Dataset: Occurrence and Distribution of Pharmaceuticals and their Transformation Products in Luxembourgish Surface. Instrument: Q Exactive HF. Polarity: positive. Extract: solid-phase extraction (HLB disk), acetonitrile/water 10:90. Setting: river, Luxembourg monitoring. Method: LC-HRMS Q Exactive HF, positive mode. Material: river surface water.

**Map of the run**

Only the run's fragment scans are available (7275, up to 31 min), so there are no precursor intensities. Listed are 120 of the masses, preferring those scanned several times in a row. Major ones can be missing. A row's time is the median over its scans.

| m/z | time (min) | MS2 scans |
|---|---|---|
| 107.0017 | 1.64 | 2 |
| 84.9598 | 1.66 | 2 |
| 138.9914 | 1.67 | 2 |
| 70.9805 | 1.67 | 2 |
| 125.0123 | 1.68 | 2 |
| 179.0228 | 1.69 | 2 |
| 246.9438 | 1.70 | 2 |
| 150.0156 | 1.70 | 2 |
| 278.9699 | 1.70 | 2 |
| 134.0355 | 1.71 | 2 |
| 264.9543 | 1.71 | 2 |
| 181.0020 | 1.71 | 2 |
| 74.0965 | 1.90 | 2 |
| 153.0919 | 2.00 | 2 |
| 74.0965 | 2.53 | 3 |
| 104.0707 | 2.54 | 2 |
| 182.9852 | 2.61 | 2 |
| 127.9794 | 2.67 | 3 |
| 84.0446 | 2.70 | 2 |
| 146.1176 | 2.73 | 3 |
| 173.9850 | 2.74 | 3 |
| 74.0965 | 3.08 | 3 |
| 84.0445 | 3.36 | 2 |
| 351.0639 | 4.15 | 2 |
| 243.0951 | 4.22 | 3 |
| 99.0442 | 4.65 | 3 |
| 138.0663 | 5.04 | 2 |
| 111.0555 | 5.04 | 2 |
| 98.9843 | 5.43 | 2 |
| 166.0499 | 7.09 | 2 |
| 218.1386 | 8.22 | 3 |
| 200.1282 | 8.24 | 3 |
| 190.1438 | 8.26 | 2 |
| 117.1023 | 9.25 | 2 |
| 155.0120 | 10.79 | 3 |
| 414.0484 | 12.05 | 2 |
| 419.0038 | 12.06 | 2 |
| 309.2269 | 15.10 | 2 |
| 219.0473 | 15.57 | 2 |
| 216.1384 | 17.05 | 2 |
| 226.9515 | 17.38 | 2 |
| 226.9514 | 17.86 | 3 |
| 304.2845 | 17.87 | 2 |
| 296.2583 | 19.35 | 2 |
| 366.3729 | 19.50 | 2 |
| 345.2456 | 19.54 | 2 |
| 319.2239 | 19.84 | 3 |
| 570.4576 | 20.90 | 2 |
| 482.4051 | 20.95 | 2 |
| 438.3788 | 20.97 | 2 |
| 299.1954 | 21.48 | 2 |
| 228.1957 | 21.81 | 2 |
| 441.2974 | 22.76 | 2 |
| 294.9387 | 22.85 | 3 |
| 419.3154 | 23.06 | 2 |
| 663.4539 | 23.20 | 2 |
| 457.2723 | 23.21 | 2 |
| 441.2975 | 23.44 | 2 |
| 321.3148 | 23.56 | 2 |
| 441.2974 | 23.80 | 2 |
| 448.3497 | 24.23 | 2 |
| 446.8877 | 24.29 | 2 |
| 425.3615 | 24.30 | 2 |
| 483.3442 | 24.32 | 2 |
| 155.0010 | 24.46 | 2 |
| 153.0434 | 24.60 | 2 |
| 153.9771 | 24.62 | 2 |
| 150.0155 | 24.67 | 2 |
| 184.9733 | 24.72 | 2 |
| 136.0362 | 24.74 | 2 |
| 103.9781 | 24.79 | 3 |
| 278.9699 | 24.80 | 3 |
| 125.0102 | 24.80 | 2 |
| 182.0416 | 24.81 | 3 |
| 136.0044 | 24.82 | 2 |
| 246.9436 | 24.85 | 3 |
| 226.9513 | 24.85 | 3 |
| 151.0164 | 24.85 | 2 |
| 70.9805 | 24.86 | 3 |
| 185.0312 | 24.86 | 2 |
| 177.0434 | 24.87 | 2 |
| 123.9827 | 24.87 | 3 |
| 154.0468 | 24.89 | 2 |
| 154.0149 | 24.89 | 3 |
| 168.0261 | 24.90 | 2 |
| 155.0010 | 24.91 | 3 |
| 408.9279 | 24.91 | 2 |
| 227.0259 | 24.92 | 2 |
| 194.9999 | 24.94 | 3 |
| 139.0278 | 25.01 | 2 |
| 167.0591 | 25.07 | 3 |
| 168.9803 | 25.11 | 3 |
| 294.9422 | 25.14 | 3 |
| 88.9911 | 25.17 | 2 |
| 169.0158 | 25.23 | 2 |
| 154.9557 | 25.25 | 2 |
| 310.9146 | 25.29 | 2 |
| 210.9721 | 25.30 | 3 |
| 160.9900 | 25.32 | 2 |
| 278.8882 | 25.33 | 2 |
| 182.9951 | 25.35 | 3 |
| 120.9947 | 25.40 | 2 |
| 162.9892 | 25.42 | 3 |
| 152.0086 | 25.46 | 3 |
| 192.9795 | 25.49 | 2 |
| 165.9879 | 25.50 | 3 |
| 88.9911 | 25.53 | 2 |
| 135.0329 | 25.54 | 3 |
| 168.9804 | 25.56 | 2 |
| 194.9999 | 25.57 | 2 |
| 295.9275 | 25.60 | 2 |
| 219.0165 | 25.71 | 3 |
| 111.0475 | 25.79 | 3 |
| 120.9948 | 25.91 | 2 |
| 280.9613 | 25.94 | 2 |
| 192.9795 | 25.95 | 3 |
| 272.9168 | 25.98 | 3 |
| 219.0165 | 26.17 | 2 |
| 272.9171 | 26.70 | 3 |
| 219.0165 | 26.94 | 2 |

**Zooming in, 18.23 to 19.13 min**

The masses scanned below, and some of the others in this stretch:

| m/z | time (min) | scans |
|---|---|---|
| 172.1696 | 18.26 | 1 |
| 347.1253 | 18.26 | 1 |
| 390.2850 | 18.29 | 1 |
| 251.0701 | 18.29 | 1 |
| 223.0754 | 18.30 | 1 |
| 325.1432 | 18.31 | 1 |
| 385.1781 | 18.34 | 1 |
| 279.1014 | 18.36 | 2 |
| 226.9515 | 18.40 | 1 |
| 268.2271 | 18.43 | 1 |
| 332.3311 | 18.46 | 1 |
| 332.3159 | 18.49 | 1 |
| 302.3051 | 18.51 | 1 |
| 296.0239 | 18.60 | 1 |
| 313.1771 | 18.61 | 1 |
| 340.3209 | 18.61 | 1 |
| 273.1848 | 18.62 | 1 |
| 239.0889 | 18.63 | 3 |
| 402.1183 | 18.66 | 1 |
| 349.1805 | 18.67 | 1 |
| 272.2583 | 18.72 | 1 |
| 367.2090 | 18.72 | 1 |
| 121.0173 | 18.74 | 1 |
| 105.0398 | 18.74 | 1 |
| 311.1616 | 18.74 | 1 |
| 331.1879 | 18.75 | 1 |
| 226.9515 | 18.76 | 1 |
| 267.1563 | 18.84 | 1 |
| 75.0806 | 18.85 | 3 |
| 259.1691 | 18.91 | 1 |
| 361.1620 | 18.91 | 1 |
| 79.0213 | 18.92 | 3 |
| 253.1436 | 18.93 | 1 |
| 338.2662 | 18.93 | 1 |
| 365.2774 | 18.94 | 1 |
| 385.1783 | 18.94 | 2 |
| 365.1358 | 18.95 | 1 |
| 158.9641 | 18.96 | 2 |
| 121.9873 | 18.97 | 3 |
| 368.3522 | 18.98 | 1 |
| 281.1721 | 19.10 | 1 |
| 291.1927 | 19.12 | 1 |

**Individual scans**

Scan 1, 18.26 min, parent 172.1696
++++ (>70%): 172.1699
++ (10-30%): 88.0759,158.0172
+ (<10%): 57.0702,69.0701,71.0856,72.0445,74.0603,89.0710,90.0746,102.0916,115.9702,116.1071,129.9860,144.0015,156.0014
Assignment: The ion is C10H22NO+. Confidence 1.00.
Annotated peaks:
  57.0702 C4H9+
  69.0701 C5H9+
  71.0856 C5H11+
  72.0445 C3H6NO+
  74.0603 C3H8NO+
  88.0759 C4H10NO+
  102.0916 C5H12NO+
  116.1071 C6H14NO+
  172.1699 C10H22NO+ (precursor)

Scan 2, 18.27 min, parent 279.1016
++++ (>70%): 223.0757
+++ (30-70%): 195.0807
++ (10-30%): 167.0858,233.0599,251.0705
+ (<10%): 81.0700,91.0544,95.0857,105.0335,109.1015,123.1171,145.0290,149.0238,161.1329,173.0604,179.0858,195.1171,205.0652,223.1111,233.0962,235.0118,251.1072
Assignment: The ion is C18H15O3+. Confidence 0.99.
Annotated peaks:
  149.0238 C8H5O3+
  167.0858 C13H11+
  179.0858 C14H11+
  195.0807 C14H11O+
  223.0757 C15H11O2+
  233.0599 C16H9O2+
  251.0705 C16H11O3+

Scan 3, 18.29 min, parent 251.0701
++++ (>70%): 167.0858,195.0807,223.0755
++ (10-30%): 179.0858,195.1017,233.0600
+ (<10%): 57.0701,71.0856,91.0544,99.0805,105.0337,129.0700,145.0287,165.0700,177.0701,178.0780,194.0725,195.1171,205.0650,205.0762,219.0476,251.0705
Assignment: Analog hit: 1-Hydroxyanthraquinone | O=C1c2ccccc2C(=O)c2c(O)cccc21 | [M+H]+ | delta +26.0157 | +C2H2. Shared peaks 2, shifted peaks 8. Likely C16H10O3, observed as [M+H]+. The link is tentative.
Annotated peaks:
  105.0337 C7H5O+
  167.0858 C13H11+
  177.0701 C14H9+
  179.0858 C14H11+
  195.0807 C14H11O+
  205.0650 C15H9O+
  223.0755 C15H11O2+
  233.0600 C16H9O2+
  251.0705 C16H11O3+ (precursor)

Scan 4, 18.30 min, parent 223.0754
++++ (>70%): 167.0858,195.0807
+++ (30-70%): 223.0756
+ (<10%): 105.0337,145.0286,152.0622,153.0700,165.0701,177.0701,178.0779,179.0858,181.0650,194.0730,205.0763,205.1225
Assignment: The ion is C15H11O2+. Confidence 1.00.
Annotated peaks:
  145.0286 C9H5O2+
  167.0858 C13H11+
  177.0701 C14H9+
  179.0858 C14H11+
  195.0807 C14H11O+
  223.0756 C15H11O2+ (precursor)

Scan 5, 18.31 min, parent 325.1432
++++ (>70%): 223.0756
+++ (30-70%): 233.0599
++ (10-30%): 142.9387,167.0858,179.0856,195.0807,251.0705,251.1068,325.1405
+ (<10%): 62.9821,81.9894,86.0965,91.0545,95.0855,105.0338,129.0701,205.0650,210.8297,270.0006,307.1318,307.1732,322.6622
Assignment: The ion is C20H21O4+. Confidence 0.99.
Annotated peaks:
  129.0701 C10H9+
  167.0858 C13H11+
  179.0856 C14H11+
  195.0807 C14H11O+
  205.0650 C15H9O+
  223.0756 C15H11O2+
  251.0705 C16H11O3+
  251.1068 C17H15O2+
  325.1405 C20H21O4+ (precursor)

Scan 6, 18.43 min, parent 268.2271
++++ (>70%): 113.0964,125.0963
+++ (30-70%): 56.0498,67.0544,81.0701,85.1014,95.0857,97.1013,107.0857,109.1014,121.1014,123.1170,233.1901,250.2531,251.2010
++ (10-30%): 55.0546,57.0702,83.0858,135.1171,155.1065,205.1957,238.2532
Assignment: The ion is C16H30NO2+. Confidence 0.99.
Annotated peaks:
  55.0546 C4H7+
  56.0498 C3H6N+
  57.0702 C4H9+
  67.0544 C5H7+
  81.0701 C6H9+
  83.0858 C6H11+
  85.1014 C6H13+
  95.0857 C7H11+
  97.1013 C7H13+
  107.0857 C8H11+
  109.1014 C8H13+
  113.0964 C7H13O+
  121.1014 C9H13+
  123.1170 C9H15+
  125.0963 C8H13O+
  135.1171 C10H15+
  155.1065 C9H15O2+
  205.1957 C15H25+
  233.1901 C16H25O+
  251.2010 C16H27O2+

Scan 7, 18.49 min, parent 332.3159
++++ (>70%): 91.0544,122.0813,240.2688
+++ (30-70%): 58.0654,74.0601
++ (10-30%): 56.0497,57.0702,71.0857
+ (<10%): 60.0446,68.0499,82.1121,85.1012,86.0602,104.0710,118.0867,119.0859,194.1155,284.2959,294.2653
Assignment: Tentative composition C19H42NO3+. Confidence 0.61.
Annotated peaks:
  56.0497 C3H6N+
  57.0702 C4H9+
  58.0654 C3H8N+
  71.0857 C5H11+
  74.0601 C3H8NO+
  85.1012 C6H13+
  86.0602 C4H8NO+
  91.0544 C7H7+
  118.0867 C5H12NO2+
  119.0859 C9H11+
  122.0813 C4H12NO3+
  240.2688 C16H34N+
  284.2959 C18H38NO+

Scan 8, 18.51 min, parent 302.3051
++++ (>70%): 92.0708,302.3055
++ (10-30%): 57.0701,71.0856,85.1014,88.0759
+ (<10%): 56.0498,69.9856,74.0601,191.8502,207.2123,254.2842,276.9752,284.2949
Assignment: C18H40NO2+; most likely C18H39NO2 as [M+H]+. No structure assigned. Confidence 0.71.
Annotated peaks:
  56.0498 C3H6N+
  57.0701 C4H9+
  71.0856 C5H11+
  74.0601 C3H8NO+
  85.1014 C6H13+
  88.0759 C4H10NO+
  92.0708 C3H10NO2+
  302.3055 C18H40NO2+ (precursor)

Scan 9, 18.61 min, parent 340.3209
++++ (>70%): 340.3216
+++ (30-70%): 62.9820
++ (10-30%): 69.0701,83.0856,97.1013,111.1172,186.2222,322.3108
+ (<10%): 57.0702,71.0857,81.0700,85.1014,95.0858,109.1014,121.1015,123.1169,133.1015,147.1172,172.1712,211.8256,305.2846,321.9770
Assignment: The ion is C21H42NO2+. Confidence 1.00.
Annotated peaks:
  57.0702 C4H9+
  69.0701 C5H9+
  71.0857 C5H11+
  81.0700 C6H9+
  83.0856 C6H11+
  85.1014 C6H13+
  95.0858 C7H11+
  97.1013 C7H13+
  109.1014 C8H13+
  111.1172 C8H15+
  121.1015 C9H13+
  123.1169 C9H15+
  133.1015 C10H13+
  147.1172 C11H15+
  186.2222 C12H28N+
  305.2846 C21H37O+
  322.3108 C21H40NO+
  340.3216 C21H42NO2+ (precursor)

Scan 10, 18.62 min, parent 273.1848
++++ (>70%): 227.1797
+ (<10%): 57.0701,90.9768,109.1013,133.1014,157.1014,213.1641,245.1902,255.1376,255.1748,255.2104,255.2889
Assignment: The ion is C18H25O2+. Confidence 1.00.
Annotated peaks:
  157.1014 C12H13+
  227.1797 C17H23+

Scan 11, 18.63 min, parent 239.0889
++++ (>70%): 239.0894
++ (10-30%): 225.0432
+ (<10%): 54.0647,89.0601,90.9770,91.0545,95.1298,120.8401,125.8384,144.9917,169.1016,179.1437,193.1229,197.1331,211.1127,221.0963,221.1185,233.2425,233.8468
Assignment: Fragments with one fitting formula: 89.0601 C4H9O2+.

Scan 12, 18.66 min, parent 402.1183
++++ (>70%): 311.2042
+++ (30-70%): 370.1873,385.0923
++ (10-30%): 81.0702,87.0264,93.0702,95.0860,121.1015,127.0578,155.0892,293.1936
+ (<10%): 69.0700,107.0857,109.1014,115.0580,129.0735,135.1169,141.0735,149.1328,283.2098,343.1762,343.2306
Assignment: Precursor loses NH3 to 385.0923. Fragments with one fitting formula: 149.1328 C11H17+, 135.1169 C10H15+, 121.1015 C9H13+, 109.1014 C8H13+, 107.0857 C8H11+, 95.0860 C7H11+, 93.0702 C7H9+, 81.0702 C6H9+, 69.0700 C5H9+.

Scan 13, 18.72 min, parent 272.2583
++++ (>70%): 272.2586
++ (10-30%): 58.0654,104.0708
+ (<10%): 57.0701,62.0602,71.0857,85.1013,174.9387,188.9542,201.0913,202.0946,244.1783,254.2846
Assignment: Likely 2-(Dodecyldimethylammonio)acetate, CCCCCCCCCCCC[N+](C)(C)CC(=O)[O-] or a close isomer (C16H33NO2, [M+H]+). Confidence 0.82. Class: Carboxylic acids and derivatives.
Annotated peaks:
  57.0701 C4H9+
  58.0654 C3H8N+
  62.0602 C2H8NO+
  71.0857 C5H11+
  85.1013 C6H13+
  104.0708 C4H10NO2+
  272.2586 C16H34NO2+ (precursor)

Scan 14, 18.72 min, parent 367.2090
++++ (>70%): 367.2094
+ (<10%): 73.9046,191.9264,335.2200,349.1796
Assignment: Tentative composition C18H32NaO6+.

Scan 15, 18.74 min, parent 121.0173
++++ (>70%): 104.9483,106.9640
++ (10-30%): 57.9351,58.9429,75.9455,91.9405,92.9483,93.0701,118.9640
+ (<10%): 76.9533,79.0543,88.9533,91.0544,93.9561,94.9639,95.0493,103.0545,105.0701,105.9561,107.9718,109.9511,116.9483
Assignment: Likely inorganic or metal-containing ion. Confidence 0.80.

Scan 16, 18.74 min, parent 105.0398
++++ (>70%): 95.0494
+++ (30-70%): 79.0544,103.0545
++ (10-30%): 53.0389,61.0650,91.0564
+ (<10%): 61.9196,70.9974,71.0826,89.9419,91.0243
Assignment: No confident match or formula.

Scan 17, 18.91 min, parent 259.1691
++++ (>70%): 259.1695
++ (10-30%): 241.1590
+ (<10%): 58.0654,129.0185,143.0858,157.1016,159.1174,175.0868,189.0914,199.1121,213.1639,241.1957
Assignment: The ion is C17H23O2+. Confidence 0.99.
Annotated peaks:
  189.0914 C12H13O2+
  241.1590 C17H21O+
  259.1695 C17H23O2+ (precursor)

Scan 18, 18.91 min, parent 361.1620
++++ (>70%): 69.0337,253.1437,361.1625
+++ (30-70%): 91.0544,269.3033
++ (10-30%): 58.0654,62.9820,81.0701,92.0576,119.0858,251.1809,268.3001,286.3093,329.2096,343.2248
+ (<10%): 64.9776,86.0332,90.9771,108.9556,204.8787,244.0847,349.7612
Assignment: Likely Trimethylolpropane trimethacrylate, C=C(C)C(=O)OCC(CC)(COC(=O)C(=C)C)COC(=O)C(=C)C (C18H26O6, [M+Na]+). Confidence 0.71. Class: Carboxylic acids and derivatives.
Annotated peaks:
  69.0337 C4H5O+ from *C(=O)C(=C)C
  81.0701 C6H9+
  91.0544 C7H7+
  119.0858 C9H11+
  253.1437 C14H21O4+ from *CC(CC)(COC(=O)C(=C)C)COC(=O)C(=C)C
  361.1625 C18H26NaO6+ (precursor)
Possible structures for C18H26O6 [M+Na]+ (probability):
  Trimethylolpropane trimethacrylate, C=C(C)C(=O)OCC(CC)(COC(=O)C(=C)C)COC(=O)C(=C)C (71%)
  2,2-bis(but-3-enoyloxymethyl)butyl but-3-enoate, C=CCC(=O)OCC(CC)(COC(=O)CC=C)COC(=O)CC=C (7%)
  something else (22%)

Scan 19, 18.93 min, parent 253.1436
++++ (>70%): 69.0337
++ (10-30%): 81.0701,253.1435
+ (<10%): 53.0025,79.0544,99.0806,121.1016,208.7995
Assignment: C14H21O4+; most likely C14H20O4 as [M+H]+. No structure assigned. Confidence 0.73. Class: Carboxylic acids and derivatives.
Annotated peaks:
  69.0337 C4H5O+
  81.0701 C6H9+
  253.1435 C14H21O4+ (precursor)

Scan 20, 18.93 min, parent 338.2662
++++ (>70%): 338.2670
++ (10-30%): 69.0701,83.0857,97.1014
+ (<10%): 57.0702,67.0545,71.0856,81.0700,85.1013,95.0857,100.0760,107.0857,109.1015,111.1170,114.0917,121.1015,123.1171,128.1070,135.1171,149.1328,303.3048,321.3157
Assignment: Fragments with one fitting formula: 135.1171 C10H15+, 123.1171 C9H15+, 121.1015 C9H13+, 114.0917 C6H12NO+, 111.1170 C8H15+, 109.1015 C8H13+, 107.0857 C8H11+, 100.0760 C5H10NO+, 97.1014 C7H13+, 95.0857 C7H11+, 85.1013 C6H13+, 83.0857 C6H11+, 81.0700 C6H9+, 71.0856 C5H11+, 69.0701 C5H9+, 67.0545 C5H7+, 57.0702 C4H9+.

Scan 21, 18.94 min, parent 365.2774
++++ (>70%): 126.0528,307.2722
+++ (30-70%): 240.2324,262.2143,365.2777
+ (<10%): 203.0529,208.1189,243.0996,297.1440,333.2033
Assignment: [M+Na]+ of C19H38N2O3: Lauramidopropyl betaine, CCCCCCCCCCCC(=O)NCCC[N+](C)(C)CC(=O)[O-], or an isomer much like it. Confidence 0.94. Class: Carboxylic acids and derivatives.
Annotated peaks:
  126.0528 C4H9NNaO2+
  240.2324 C15H30NO+
  262.2143 C15H29NNaO+
  307.2722 C17H36N2NaO+
  365.2777 C19H38N2NaO3+ (precursor)

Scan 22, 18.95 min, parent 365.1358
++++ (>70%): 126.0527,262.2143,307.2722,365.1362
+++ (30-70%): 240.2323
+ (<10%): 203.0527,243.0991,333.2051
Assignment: Tentative composition C20H22NaO5+. Another ion of the same compound would help confirm this. Much of the strong signal is not assigned to this ion.

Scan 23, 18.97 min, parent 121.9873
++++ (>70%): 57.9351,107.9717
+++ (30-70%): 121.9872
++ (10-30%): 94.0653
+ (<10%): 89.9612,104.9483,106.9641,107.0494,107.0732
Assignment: Likely inorganic or metal-containing ion. Confidence 0.80.

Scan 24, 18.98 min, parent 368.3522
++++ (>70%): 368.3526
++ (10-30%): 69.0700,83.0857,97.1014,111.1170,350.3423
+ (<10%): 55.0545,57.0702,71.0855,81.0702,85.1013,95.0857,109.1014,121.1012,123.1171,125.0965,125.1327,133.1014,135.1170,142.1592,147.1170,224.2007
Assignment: The ion is C23H46NO2+. Confidence 0.99.
Annotated peaks:
  55.0545 C4H7+
  57.0702 C4H9+
  69.0700 C5H9+
  71.0855 C5H11+
  81.0702 C6H9+
  83.0857 C6H11+
  85.1013 C6H13+
  95.0857 C7H11+
  97.1014 C7H13+
  109.1014 C8H13+
  111.1170 C8H15+
  121.1012 C9H13+
  123.1171 C9H15+
  125.0965 C8H13O+
  125.1327 C9H17+
  133.1014 C10H13+
  135.1170 C10H15+
  142.1592 C9H20N+
  147.1170 C11H15+
  224.2007 C14H26NO+
  350.3423 C23H44NO+
  368.3526 C23H46NO2+ (precursor)

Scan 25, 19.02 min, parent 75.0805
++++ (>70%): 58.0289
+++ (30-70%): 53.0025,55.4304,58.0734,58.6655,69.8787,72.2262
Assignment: C4H11O+; most likely C4H10O as [M+H]+. No structure assigned.

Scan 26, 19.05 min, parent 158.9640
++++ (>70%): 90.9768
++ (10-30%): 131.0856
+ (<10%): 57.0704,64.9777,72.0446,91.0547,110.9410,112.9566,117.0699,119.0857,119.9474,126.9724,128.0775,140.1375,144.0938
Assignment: Likely salt cluster ion. Confidence 0.80.

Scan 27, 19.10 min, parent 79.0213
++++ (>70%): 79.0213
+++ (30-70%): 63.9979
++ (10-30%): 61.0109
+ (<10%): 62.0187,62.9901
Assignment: Dimethyl sulfoxide, C[S+](C)[O-]; C2H6OS, [M+H]+. No standard was run. Confidence 0.90.
Annotated peaks:
  61.0109 C2H5S+
  79.0213 C2H7OS+ (precursor)
Possible structures for C2H6OS [M+H]+ (probability):
  Dimethyl sulfoxide, C[S+](C)[O-] (90%)
  something else (10%)

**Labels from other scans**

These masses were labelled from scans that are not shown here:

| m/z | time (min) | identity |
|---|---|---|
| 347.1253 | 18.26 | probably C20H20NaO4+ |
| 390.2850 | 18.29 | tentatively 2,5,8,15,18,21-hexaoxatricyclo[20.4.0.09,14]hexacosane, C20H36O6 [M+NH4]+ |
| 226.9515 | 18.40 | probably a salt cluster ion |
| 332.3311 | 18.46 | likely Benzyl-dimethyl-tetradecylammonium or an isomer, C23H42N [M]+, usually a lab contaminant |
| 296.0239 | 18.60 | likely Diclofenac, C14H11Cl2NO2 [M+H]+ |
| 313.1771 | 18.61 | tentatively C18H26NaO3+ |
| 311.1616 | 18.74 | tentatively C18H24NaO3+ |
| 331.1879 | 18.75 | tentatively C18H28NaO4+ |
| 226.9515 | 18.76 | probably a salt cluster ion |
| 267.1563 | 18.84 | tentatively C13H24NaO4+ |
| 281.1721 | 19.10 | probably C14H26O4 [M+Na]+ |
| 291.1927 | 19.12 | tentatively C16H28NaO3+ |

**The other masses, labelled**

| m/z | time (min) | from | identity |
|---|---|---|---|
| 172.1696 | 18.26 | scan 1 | C10H22NO+ |
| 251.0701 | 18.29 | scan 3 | probably C16H10O3 [M+H]+ |
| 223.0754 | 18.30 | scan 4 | C15H11O2+ |
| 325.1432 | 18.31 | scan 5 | C20H21O4+ |
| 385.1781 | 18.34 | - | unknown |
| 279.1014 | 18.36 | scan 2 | C18H15O3+ |
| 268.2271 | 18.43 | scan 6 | C16H30NO2+ |
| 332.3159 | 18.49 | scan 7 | tentatively C19H42NO3+ |
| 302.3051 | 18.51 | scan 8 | probably C18H39NO2 [M+H]+ |
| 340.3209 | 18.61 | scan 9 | C21H42NO2+ |
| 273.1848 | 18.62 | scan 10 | C18H25O2+ |
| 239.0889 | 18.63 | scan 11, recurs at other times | unknown (perhaps background, or a peak's tail) |
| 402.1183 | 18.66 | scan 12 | unknown |
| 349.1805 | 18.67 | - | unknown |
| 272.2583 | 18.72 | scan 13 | likely 2-(Dodecyldimethylammonio)acetate or an isomer, C16H33NO2 [M+H]+, usually a lab contaminant |
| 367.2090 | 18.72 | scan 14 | tentatively C18H32NaO6+ |
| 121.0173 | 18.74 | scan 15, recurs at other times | probably an inorganic or metal-containing ion (perhaps background, or a peak's tail) |
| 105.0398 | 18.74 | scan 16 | unknown |
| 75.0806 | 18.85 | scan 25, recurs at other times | probably C4H10O [M+H]+ (perhaps background, or a peak's tail) |
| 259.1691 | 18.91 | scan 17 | C17H23O2+ |
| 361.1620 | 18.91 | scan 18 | likely Trimethylolpropane trimethacrylate, C18H26O6 [M+Na]+, usually a lab contaminant |
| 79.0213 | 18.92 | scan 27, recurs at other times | Dimethyl sulfoxide, C2H6OS [M+H]+, usually a lab contaminant (perhaps background, or a peak's tail) |
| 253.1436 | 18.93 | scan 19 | probably C14H20O4 [M+H]+ |
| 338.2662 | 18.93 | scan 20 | unknown |
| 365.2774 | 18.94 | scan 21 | Lauramidopropyl betaine or an isomer, C19H38N2O3 [M+Na]+, usually a lab contaminant |
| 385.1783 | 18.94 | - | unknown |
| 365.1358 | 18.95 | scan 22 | tentatively C20H22NaO5+ (the spectrum may be mixed) |
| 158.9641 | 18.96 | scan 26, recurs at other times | probably a salt cluster ion (perhaps background, or a peak's tail) |
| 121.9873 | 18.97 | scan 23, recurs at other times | probably an inorganic or metal-containing ion (perhaps background, or a peak's tail) |
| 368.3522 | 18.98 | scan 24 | C23H46NO2+ |